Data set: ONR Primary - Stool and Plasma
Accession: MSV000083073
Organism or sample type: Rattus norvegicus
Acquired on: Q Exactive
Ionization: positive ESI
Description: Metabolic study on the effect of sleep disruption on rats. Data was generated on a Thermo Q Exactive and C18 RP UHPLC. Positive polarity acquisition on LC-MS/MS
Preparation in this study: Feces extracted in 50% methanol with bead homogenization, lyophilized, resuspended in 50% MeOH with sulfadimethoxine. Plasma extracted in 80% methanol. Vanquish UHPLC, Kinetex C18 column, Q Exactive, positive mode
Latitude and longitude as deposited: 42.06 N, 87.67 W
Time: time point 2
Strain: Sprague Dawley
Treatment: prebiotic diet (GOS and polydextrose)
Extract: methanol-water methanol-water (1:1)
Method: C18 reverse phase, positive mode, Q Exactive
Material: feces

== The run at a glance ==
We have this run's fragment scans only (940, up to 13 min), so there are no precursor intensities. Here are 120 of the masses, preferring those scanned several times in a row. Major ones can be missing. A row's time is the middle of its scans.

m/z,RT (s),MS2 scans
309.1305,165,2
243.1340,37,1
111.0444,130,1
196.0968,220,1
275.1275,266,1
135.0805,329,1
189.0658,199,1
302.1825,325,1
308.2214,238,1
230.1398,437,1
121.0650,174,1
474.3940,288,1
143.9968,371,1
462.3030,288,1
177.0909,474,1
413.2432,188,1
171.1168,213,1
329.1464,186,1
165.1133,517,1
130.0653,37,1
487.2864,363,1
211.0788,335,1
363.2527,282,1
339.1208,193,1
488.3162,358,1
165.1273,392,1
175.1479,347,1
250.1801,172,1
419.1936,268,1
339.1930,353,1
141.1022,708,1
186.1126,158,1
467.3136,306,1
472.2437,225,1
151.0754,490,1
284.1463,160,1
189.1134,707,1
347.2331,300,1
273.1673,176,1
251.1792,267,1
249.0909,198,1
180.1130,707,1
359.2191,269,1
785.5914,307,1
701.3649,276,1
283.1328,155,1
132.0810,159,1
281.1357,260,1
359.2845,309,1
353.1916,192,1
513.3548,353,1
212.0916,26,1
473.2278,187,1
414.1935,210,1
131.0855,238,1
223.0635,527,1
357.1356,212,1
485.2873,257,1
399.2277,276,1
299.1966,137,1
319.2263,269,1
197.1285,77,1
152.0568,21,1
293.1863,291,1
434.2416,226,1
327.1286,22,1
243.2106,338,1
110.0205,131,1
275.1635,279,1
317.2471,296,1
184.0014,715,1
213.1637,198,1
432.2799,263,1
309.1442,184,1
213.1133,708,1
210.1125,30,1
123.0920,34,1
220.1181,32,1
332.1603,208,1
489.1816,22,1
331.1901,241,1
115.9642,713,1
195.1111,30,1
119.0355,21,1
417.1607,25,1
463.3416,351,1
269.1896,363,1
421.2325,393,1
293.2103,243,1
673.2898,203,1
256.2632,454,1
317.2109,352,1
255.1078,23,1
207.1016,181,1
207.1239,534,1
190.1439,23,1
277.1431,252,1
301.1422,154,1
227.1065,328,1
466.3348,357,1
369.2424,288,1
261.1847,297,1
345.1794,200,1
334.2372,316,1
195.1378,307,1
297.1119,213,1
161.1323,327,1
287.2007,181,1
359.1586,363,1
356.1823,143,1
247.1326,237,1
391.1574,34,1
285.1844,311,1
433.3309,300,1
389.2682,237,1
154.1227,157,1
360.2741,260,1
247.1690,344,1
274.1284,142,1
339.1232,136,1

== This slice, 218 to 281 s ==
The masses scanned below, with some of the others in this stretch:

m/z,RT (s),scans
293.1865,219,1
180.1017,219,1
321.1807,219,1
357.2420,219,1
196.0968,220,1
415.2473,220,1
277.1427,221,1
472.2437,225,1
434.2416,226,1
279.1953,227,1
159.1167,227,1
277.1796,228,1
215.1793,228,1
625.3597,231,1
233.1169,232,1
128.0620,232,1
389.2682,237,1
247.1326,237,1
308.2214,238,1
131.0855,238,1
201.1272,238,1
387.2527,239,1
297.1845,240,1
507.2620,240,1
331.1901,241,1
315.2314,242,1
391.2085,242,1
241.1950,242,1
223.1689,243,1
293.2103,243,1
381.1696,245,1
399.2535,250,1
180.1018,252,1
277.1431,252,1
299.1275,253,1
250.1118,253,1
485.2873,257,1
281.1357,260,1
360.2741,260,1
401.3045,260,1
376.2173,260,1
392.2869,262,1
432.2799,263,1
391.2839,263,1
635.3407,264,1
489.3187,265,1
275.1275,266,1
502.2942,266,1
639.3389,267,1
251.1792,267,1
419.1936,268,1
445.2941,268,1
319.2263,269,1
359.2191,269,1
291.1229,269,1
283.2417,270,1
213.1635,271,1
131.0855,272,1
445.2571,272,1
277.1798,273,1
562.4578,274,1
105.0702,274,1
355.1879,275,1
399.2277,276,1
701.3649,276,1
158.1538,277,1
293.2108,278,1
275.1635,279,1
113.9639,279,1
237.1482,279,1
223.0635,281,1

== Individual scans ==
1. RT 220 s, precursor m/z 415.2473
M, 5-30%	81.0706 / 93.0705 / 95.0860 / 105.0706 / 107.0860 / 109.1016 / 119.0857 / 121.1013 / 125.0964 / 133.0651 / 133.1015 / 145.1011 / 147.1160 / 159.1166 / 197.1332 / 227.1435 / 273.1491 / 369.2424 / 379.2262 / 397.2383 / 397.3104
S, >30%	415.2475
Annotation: The ion is C25H35O5+.
Annotated peaks:
  415.2475: C25H35O5+ (precursor)
  397.2383: C25H33O4+ loss of H2O
  379.2262: C25H31O3+ loss of 2 H2O
  369.2424: C24H33O3+ loss of CH2O2
  273.1491: C17H21O3+ loss of C8H14O2
  227.1435: C16H19O+ loss of C9H16O4
  197.1332: C15H17+
  159.1166: C12H15+
  145.1011: C11H13+
  133.1015: C10H13+
  133.0651: C9H9O+
  125.0964: C8H13O+
  121.1013: C9H13+
  119.0857: C9H11+
  109.1016: C8H13+
  107.0860: C8H11+
  105.0706: C8H9+
  95.0860: C7H11+
  93.0705: C7H9+
  81.0706: C6H9+

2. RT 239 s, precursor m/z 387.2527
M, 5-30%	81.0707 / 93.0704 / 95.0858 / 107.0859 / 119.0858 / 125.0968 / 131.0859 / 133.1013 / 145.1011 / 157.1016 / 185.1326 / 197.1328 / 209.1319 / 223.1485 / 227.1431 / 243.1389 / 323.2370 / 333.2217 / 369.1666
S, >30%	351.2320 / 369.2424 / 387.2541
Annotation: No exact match. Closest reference: Gitoxigenin, CC12CCC(O)CC1CCC1C2CCC2(C)C(C3=CC(=O)OC3)C(O)CC12O ([M+H-H2O]+ 373.2373), shifted by +14.0157 (+CH2). That gives C24H35O4+. The formula is firmer than the structure.
Annotated peaks:
  387.2541: C24H35O4+ (precursor)
  369.2424: C24H33O3+ loss of H2O
  351.2320: C24H31O2+ loss of 2 H2O
  333.2217: C24H29O+ loss of 3 H2O
  323.2370: C23H31O+ loss of CH2O2 + H2O
  223.1485: C17H19+ loss of C7H16O4
  209.1319: C16H17+ loss of C8H18O4
  197.1328: C15H17+ loss of C9H18O4
  185.1326: C14H17+
  157.1016: C12H13+
  145.1011: C11H13+
  133.1013: C10H13+
  131.0859: C10H11+
  119.0858: C9H11+
  107.0859: C8H11+
  95.0858: C7H11+
  93.0704: C7H9+
  81.0707: C6H9+

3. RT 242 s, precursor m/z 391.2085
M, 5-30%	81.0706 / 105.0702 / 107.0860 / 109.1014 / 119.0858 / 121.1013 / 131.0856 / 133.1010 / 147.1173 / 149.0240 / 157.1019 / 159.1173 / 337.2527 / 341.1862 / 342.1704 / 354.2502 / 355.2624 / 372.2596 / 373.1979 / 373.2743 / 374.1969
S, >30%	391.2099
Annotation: Ion C20H32NaO6+, likely [M+Na]+ of C20H32O6; structure open.
Annotated peaks:
  391.2099: C20H32NaO6+ (precursor)
  373.1979: C20H30NaO5+ loss of H2O
  159.1173: C12H15+
  157.1019: C12H13+
  149.0240: C8H5O3+
  147.1173: C11H15+
  133.1010: C10H13+
  131.0856: C10H11+
  121.1013: C9H13+
  119.0858: C9H11+
  109.1014: C8H13+
  107.0860: C8H11+
  105.0702: C8H9+
  81.0706: C6H9+

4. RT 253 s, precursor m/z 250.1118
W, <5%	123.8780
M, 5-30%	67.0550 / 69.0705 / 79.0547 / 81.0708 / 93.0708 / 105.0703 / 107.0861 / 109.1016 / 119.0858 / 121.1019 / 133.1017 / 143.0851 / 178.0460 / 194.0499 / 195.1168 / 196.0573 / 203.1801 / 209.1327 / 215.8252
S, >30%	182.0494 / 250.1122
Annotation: Ion C11H16N5S+, likely [M+H]+ of C11H15N5S; structure open.
Annotated peaks:
  250.1122: C11H16N5S+ (precursor)
  194.0499: C7H8N5S+ loss of C4H8
  182.0494: C6H8N5S+ loss of C5H8
  109.1016: C8H13+ loss of C3H3N5S
  107.0861: C8H11+ loss of C3H5N5S
  105.0703: C8H9+ loss of C3H7N5S
  93.0708: C7H9+ loss of C4H7N5S
  81.0708: C6H9+ loss of C5H7N5S
  79.0547: C6H7+ loss of C5H9N5S
  69.0705: C5H9+ loss of C6H7N5S
  67.0550: C5H7+ loss of C6H9N5S
Candidates for C11H15N5S [M+H]+, with the chance of each:
  N-(3-methylbut-2-enyl)-2-methylsulfanyl-7H-purin-6-amine, CSc1nc(NCC=C(C)C)c2[nH]cnc2n1 52%
  not listed 48%

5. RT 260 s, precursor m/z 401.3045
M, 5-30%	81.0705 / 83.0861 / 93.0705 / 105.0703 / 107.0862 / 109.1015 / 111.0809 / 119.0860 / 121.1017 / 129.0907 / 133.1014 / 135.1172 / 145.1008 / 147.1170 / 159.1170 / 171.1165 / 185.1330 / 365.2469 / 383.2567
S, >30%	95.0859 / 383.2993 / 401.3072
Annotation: The ion is C26H41O3+. Likely class: Steroids and steroid derivatives.
Annotated peaks:
  401.3072: C26H41O3+ (precursor)
  185.1330: C14H17+
  171.1165: C13H15+
  159.1170: C12H15+
  147.1170: C11H15+
  145.1008: C11H13+
  135.1172: C10H15+
  133.1014: C10H13+
  129.0907: C7H13O2+
  121.1017: C9H13+
  119.0860: C9H11+
  111.0809: C7H11O+
  109.1015: C8H13+
  107.0862: C8H11+
  105.0703: C8H9+
  95.0859: C7H11+
  93.0705: C7H9+
  83.0861: C6H11+
  81.0705: C6H9+

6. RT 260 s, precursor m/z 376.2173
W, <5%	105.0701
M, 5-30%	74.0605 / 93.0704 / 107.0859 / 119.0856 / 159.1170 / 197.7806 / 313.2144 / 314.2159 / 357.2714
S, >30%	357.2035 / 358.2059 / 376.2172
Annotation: Ion C20H32NaO5+, likely [M+Na]+ of C20H32O5; structure open. What was isolated is the M+1 isotope of that ion.

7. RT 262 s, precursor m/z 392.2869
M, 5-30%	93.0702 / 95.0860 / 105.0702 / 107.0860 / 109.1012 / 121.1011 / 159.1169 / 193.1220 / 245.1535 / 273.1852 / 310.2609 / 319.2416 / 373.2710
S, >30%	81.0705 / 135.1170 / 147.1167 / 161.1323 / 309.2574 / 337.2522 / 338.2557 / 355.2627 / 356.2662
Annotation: [M+H]+ of C24H38O4; probably 12-Ketolithocholic acid, CC(CCC(=O)O)C1CCC2C3CCC4CC(O)CCC4(C)C3CC(=O)C12C or a near isomer. Likely class: Steroids and steroid derivatives. What was isolated is the M+1 isotope of that ion.

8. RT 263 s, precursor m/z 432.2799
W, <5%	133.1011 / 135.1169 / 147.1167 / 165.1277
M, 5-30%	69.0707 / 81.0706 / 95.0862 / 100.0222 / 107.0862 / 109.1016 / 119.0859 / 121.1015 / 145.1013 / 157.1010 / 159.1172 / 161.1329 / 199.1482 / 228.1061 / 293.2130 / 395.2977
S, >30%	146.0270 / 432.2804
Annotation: Tentative composition C24H40NaO5+. What was isolated is the M+1 isotope of that ion.

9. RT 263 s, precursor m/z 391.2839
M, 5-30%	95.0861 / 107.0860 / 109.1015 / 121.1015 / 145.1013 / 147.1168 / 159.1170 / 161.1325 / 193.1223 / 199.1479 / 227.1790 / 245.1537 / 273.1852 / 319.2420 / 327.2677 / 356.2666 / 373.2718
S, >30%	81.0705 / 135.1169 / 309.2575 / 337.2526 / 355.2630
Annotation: Ion C24H39O4+, likely [M+H]+ of C24H38O4; structure open. Likely class: Steroids and steroid derivatives.
Annotated peaks:
  355.2630: C24H35O2+ loss of 2 H2O
  337.2526: C24H33O+ loss of 3 H2O
  327.2677: C23H35O+ loss of CH2O2 + H2O
  319.2420: C24H31+
  309.2575: C23H33+
  273.1852: C18H25O2+ loss of C6H14O2
  245.1537: C16H21O2+ loss of C8H18O2
  227.1790: C17H23+ loss of C7H16O4
  199.1479: C15H19+ loss of C9H20O4
  193.1223: C12H17O2+ loss of C12H22O2
  161.1325: C12H17+
  159.1170: C12H15+
  147.1168: C11H15+
  145.1013: C11H13+
  135.1169: C10H15+
  121.1015: C9H13+
  109.1015: C8H13+
  107.0860: C8H11+
  95.0861: C7H11+
  81.0705: C6H9+

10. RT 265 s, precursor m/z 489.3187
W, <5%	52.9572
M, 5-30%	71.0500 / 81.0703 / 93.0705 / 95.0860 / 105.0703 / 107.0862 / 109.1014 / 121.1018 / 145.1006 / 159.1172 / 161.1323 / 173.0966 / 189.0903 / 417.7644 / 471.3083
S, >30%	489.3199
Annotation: Tentative composition C27H46NaO6+.
Annotated peaks:
  489.3199: C27H46NaO6+ (precursor)
  471.3083: C27H44NaO5+ loss of H2O
  173.0966: C12H13O+
  161.1323: C12H17+
  159.1172: C12H15+
  145.1006: C11H13+
  121.1018: C9H13+
  109.1014: C8H13+
  107.0862: C8H11+
  105.0703: C8H9+
  95.0860: C7H11+
  93.0705: C7H9+
  81.0703: C6H9+
  71.0500: C4H7O+

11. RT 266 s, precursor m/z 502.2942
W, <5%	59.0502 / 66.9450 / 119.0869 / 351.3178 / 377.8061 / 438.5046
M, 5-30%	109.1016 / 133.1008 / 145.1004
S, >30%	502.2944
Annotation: Tentative composition C27H45NNaO4S+. This ion alone may not settle the call.

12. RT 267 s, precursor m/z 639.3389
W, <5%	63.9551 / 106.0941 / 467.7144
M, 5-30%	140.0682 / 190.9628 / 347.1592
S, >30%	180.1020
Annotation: Ion C34H47N4O8+, likely [M+H]+ of C34H46N4O8; structure open. A better scan would help confirm this.
Annotated peaks:
  347.1592: C15H25NO8+•
  180.1020: C10H14NO2+

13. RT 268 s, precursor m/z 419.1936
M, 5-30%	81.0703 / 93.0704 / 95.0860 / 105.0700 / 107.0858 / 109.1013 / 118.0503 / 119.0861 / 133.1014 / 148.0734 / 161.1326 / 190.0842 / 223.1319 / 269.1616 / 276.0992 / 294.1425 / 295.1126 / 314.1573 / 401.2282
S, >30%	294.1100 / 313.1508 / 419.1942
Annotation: Ion C23H28N2NaO4+, likely [M+Na]+ of C23H28N2O4; structure open. A better scan would help confirm this.
Annotated peaks:
  419.1942: C23H28N2NaO4+ (precursor)
  294.1100: C16H17NNaO3+ loss of C7H11NO
  276.0992: C16H15NNaO2+ loss of C7H13NO2
  190.0842: C9H13NNaO2+
  161.1326: C12H17+
  148.0734: C7H11NNaO+
  133.1014: C10H13+
  119.0861: C9H11+
  118.0503: C4H8NO3+
  109.1013: C8H13+
  107.0858: C8H11+
  105.0700: C8H9+
  95.0860: C7H11+
  93.0704: C7H9+
  81.0703: C6H9+

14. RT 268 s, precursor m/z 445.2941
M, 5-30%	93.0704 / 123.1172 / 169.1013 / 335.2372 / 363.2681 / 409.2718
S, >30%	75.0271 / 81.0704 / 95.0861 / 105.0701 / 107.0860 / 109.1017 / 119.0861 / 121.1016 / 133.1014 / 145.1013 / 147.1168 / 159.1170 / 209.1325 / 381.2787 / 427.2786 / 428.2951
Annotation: The ion is C27H41O5+.
Annotated peaks:
  381.2787: C26H37O2+ loss of CH2O2 + H2O
  363.2681: C26H35O+
  335.2372: C24H31O+
  209.1325: C16H17+
  169.1013: C13H13+
  159.1170: C12H15+
  147.1168: C11H15+
  145.1013: C11H13+
  133.1014: C10H13+
  123.1172: C9H15+
  121.1016: C9H13+
  119.0861: C9H11+
  109.1017: C8H13+
  107.0860: C8H11+
  105.0701: C8H9+
  95.0861: C7H11+
  93.0704: C7H9+
  81.0704: C6H9+

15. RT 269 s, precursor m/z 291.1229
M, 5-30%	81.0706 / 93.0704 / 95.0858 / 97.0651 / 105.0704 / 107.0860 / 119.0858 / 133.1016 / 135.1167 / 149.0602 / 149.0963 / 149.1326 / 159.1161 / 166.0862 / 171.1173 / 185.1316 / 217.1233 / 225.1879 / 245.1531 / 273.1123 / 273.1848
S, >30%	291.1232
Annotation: The ion is C16H19O5+. A better scan would help confirm this.
Annotated peaks:
  291.1232: C16H19O5+ (precursor)
  273.1123: C16H17O4+ loss of H2O
  217.1233: C14H17O2+ loss of C2H2O3
  171.1173: C13H15+ loss of C3H4O5
  159.1161: C12H15+ loss of C4H4O5
  149.0963: C10H13O+ loss of C6H6O4
  149.0602: C9H9O2+ loss of C7H10O3
  135.1167: C10H15+ loss of C6H4O5
  133.1016: C10H13+ loss of C6H6O5
  119.0858: C9H11+ loss of C7H8O5
  107.0860: C8H11+ loss of C8H8O5
  105.0704: C8H9+ loss of C8H10O5
  97.0651: C6H9O+ loss of C10H10O4
  95.0858: C7H11+ loss of C9H8O5
  93.0704: C7H9+ loss of C9H10O5
  81.0706: C6H9+

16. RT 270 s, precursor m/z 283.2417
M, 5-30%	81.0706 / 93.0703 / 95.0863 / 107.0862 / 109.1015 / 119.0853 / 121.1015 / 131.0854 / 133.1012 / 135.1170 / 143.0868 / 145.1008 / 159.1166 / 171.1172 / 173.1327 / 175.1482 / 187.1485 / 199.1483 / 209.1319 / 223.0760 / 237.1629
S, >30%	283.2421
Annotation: Tentative composition C21H31+.
Annotated peaks:
  283.2421: C21H31+ (precursor)
  199.1483: C15H19+ loss of C6H12
  187.1485: C14H19+ loss of C7H12
  175.1482: C13H19+ loss of C8H12
  173.1327: C13H17+ loss of C8H14
  171.1172: C13H15+ loss of C8H16
  159.1166: C12H15+ loss of C9H16
  145.1008: C11H13+ loss of C10H18
  135.1170: C10H15+ loss of C11H16
  133.1012: C10H13+ loss of C11H18
  131.0854: C10H11+ loss of C11H20
  121.1015: C9H13+ loss of C12H18
  119.0853: C9H11+ loss of C12H20
  109.1015: C8H13+ loss of C13H18
  107.0862: C8H11+ loss of C13H20
  95.0863: C7H11+ loss of C14H20
  93.0703: C7H9+ loss of C14H22
  81.0706: C6H9+

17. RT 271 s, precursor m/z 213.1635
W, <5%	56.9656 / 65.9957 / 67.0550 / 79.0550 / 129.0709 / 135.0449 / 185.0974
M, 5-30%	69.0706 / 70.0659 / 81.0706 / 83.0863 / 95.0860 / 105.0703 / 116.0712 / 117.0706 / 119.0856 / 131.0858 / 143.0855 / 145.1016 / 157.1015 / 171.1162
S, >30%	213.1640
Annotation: Precursor loses C3H6 to 171.1162, C4H8 to 157.1015, C5H8 to 145.1016. Low-mass fragments fit 157.1015 C12H13+, 145.1016 C11H13+, 143.0855 C11H11+, 131.0858 C10H11+, 119.0856 C9H11+, 117.0706 C9H9+, 105.0703 C8H9+, 95.0860 C7H11+, 83.0863 C6H11+, 81.0706 C6H9+, 79.0550 C6H7+, 69.0706 C5H9+.

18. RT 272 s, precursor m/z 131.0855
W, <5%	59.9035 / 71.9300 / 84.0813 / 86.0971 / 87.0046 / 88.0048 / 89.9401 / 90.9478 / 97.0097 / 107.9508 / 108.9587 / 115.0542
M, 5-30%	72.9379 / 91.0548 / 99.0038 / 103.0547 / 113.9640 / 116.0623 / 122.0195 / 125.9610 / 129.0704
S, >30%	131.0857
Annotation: Precursor loses C2H4 to 103.0547. Low-mass fragments fit 129.0704 C10H9+, 115.0542 C9H7+, 103.0547 C8H7+, 91.0548 C7H7+.

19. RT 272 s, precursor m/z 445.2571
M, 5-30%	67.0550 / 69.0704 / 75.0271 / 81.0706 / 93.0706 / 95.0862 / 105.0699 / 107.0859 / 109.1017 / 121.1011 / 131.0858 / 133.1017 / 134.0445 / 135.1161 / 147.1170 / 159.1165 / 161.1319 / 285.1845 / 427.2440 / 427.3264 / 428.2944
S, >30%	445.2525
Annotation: Low-mass fragments fit 159.1165 C12H15+, 147.1170 C11H15+, 133.1017 C10H13+, 131.0858 C10H11+, 121.1011 C9H13+, 109.1017 C8H13+, 107.0859 C8H11+, 105.0699 C8H9+, 95.0862 C7H11+, 93.0706 C7H9+, 81.0706 C6H9+, 69.0704 C5H9+, 67.0550 C5H7+.

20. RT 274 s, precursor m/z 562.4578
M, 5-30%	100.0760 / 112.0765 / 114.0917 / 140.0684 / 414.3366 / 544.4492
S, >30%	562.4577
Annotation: Ion C33H60N3O4+, likely [M+H]+ of C33H59N3O4; structure open. Likely class: Steroids and steroid derivatives.
Annotated peaks:
  562.4577: C33H60N3O4+ (precursor)
  544.4492: C33H58N3O3+ loss of H2O
  414.3366: C27H44NO2+ loss of C6H16N2O2
  114.0917: C6H12NO+
  112.0765: C6H10NO+
  100.0760: C5H10NO+

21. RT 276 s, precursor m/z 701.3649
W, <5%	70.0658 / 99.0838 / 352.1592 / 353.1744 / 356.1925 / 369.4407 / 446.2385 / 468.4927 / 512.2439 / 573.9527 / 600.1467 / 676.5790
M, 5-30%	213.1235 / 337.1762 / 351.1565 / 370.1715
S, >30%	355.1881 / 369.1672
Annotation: Tentative composition C40H54NaO9+.
Annotated peaks:
  369.1672: C20H26NaO5+
  355.1881: C20H28NaO4+
  351.1565: C20H24NaO4+

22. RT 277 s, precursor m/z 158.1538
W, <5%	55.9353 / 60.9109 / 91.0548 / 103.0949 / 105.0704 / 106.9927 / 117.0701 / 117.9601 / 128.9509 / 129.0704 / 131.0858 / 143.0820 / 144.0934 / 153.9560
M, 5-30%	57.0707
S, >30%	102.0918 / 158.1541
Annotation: Ion C9H20NO+, likely [M+H]+ of C9H19NO; structure open. A better scan would help confirm this.
Annotated peaks:
  158.1541: C9H20NO+ (precursor)
  102.0918: C5H12NO+ loss of C4H8
  57.0707: C4H9+ loss of C5H11NO

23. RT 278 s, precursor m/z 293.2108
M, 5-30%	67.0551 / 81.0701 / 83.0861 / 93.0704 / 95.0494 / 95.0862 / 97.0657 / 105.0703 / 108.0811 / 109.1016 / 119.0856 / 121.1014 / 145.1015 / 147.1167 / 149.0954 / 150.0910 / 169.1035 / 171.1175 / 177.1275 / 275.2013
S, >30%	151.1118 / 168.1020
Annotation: The ion is C18H29O3+.
Annotated peaks:
  275.2013: C18H27O2+ loss of H2O
  177.1275: C12H17O+ loss of C6H12O2
  151.1118: C10H15O+ loss of C8H14O2
  147.1167: C11H15+ loss of C7H14O3
  145.1015: C11H13+ loss of C7H16O3
  121.1014: C9H13+ loss of C9H16O3
  119.0856: C9H11+ loss of C9H18O3
  109.1016: C8H13+ loss of C10H16O3
  105.0703: C8H9+ loss of C10H20O3
  97.0657: C6H9O+ loss of C12H20O2
  95.0862: C7H11+ loss of C11H18O3
  95.0494: C6H7O+ loss of C12H22O2
  93.0704: C7H9+
  83.0861: C6H11+
  81.0701: C6H9+
  67.0551: C5H7+

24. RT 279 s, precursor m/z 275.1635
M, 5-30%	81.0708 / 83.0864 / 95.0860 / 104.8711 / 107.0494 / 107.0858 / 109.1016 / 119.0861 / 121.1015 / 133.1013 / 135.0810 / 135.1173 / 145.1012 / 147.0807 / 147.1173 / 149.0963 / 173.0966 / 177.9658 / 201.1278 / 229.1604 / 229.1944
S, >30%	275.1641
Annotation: [M+H]+ of C17H22O3, probably Podocarpic acid, CC1(C(=O)O)CCCC2(C)c3cc(O)ccc3CCC12. Likely class: Prenol lipids.
Annotated peaks:
  275.1641: C17H23O3+ (precursor)
  201.1278: C14H17O+ loss of C3H6O2
  173.0966: C12H13O+ loss of C5H10O2
  149.0963: C10H13O+ loss of C7H10O2
  147.1173: C11H15+ loss of C6H8O3
  147.0807: C10H11O+ loss of C7H12O2
  145.1012: C11H13+ loss of C6H10O3
  135.1173: C10H15+ loss of C7H8O3
  135.0810: C9H11O+ loss of C8H12O2
  133.1013: C10H13+ loss of C7H10O3
  121.1015: C9H13+ loss of C8H10O3
  119.0861: C9H11+ loss of C8H12O3
  109.1016: C8H13+ loss of C9H10O3
  107.0858: C8H11+ loss of C9H12O3
  107.0494: C7H7O+ hydroxybenzyl
  95.0860: C7H11+ loss of C10H12O3
  83.0864: C6H11+ loss of C11H12O3
  81.0708: C6H9+ loss of C11H14O3
Candidates for C17H22O3 [M+H]+, with the chance of each:
  Podocarpic acid, CC1(C(=O)O)CCCC2(C)c3cc(O)ccc3CCC12 71%
  13-Hydroxy-8,11,13-podocarpatrien-18-oic acid, CC1(C(=O)O)CCCC2(C)c3ccc(O)cc3CCC12 11%
  not listed 18%

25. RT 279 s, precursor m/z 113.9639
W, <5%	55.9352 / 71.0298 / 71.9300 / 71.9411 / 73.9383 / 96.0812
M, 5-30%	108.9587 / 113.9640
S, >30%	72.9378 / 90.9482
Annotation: Reads as iron adduct ion (FeC2H4NO+).

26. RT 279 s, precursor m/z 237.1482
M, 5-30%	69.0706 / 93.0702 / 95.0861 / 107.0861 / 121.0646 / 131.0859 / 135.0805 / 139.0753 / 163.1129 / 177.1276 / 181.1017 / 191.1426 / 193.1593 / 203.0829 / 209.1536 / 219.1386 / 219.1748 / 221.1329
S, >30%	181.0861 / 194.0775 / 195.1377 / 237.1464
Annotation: Precursor loses C2H2O to 195.1377, CH2O2 to 191.1426, C4H8 to 181.0861, C2H4O2 to 177.1276. Low-mass fragments fit 135.0805 C9H11O+, 131.0859 C10H11+, 107.0861 C8H11+, 95.0861 C7H11+, 93.0702 C7H9+, 69.0706 C5H9+.

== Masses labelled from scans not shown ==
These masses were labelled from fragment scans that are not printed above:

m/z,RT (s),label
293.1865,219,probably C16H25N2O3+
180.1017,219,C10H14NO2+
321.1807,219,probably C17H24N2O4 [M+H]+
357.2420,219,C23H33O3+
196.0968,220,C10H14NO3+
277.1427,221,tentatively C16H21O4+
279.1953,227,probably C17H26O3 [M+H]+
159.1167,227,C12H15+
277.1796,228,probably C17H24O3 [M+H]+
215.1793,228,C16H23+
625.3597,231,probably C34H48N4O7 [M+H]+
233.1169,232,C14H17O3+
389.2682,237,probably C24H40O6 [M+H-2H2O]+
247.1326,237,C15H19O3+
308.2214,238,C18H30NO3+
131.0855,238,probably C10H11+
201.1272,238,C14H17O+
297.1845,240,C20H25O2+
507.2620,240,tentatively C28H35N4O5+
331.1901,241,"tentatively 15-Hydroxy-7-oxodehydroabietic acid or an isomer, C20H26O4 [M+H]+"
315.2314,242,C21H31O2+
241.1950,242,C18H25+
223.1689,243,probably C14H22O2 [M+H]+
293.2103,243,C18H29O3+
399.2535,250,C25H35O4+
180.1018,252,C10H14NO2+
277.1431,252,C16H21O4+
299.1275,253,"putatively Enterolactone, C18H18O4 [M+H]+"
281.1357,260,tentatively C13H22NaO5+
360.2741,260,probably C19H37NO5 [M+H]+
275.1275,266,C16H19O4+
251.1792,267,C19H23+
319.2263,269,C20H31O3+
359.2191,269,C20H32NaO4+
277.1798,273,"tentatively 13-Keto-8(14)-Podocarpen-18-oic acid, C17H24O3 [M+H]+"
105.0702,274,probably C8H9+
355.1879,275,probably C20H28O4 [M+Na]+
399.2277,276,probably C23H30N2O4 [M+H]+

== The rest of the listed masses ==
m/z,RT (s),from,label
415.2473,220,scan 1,C25H35O5+
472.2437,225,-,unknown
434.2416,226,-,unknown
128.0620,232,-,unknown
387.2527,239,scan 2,C24H35O4+
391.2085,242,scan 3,probably C20H32O6 [M+Na]+
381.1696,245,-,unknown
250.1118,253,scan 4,probably C11H15N5S [M+H]+
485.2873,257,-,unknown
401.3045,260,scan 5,C26H41O3+
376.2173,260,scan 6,perhaps an isotope peak of C20H32NaO5+
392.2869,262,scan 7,perhaps an isotope peak of C24H39O4+
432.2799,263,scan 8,perhaps an isotope peak of C24H40NaO5+
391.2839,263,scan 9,probably C24H38O4 [M+H]+
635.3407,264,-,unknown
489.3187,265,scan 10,tentatively C27H46NaO6+
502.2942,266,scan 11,tentatively C27H45NNaO4S+
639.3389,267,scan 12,probably C34H46N4O8 [M+H]+
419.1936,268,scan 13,probably C23H28N2O4 [M+Na]+
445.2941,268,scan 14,C27H41O5+
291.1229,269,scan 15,probably C16H19O5+
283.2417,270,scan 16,tentatively C21H31+
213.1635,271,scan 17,unknown
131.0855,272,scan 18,unknown
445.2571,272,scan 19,unknown
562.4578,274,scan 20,probably C33H59N3O4 [M+H]+
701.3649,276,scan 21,tentatively C40H54NaO9+
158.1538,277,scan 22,probably C9H19NO [M+H]+
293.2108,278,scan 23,C18H29O3+
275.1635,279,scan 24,"likely Podocarpic acid, C17H22O3 [M+H]+"
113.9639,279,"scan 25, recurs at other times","probably an iron adduct ion (perhaps background, or a peak's tail)"
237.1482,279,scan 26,unknown
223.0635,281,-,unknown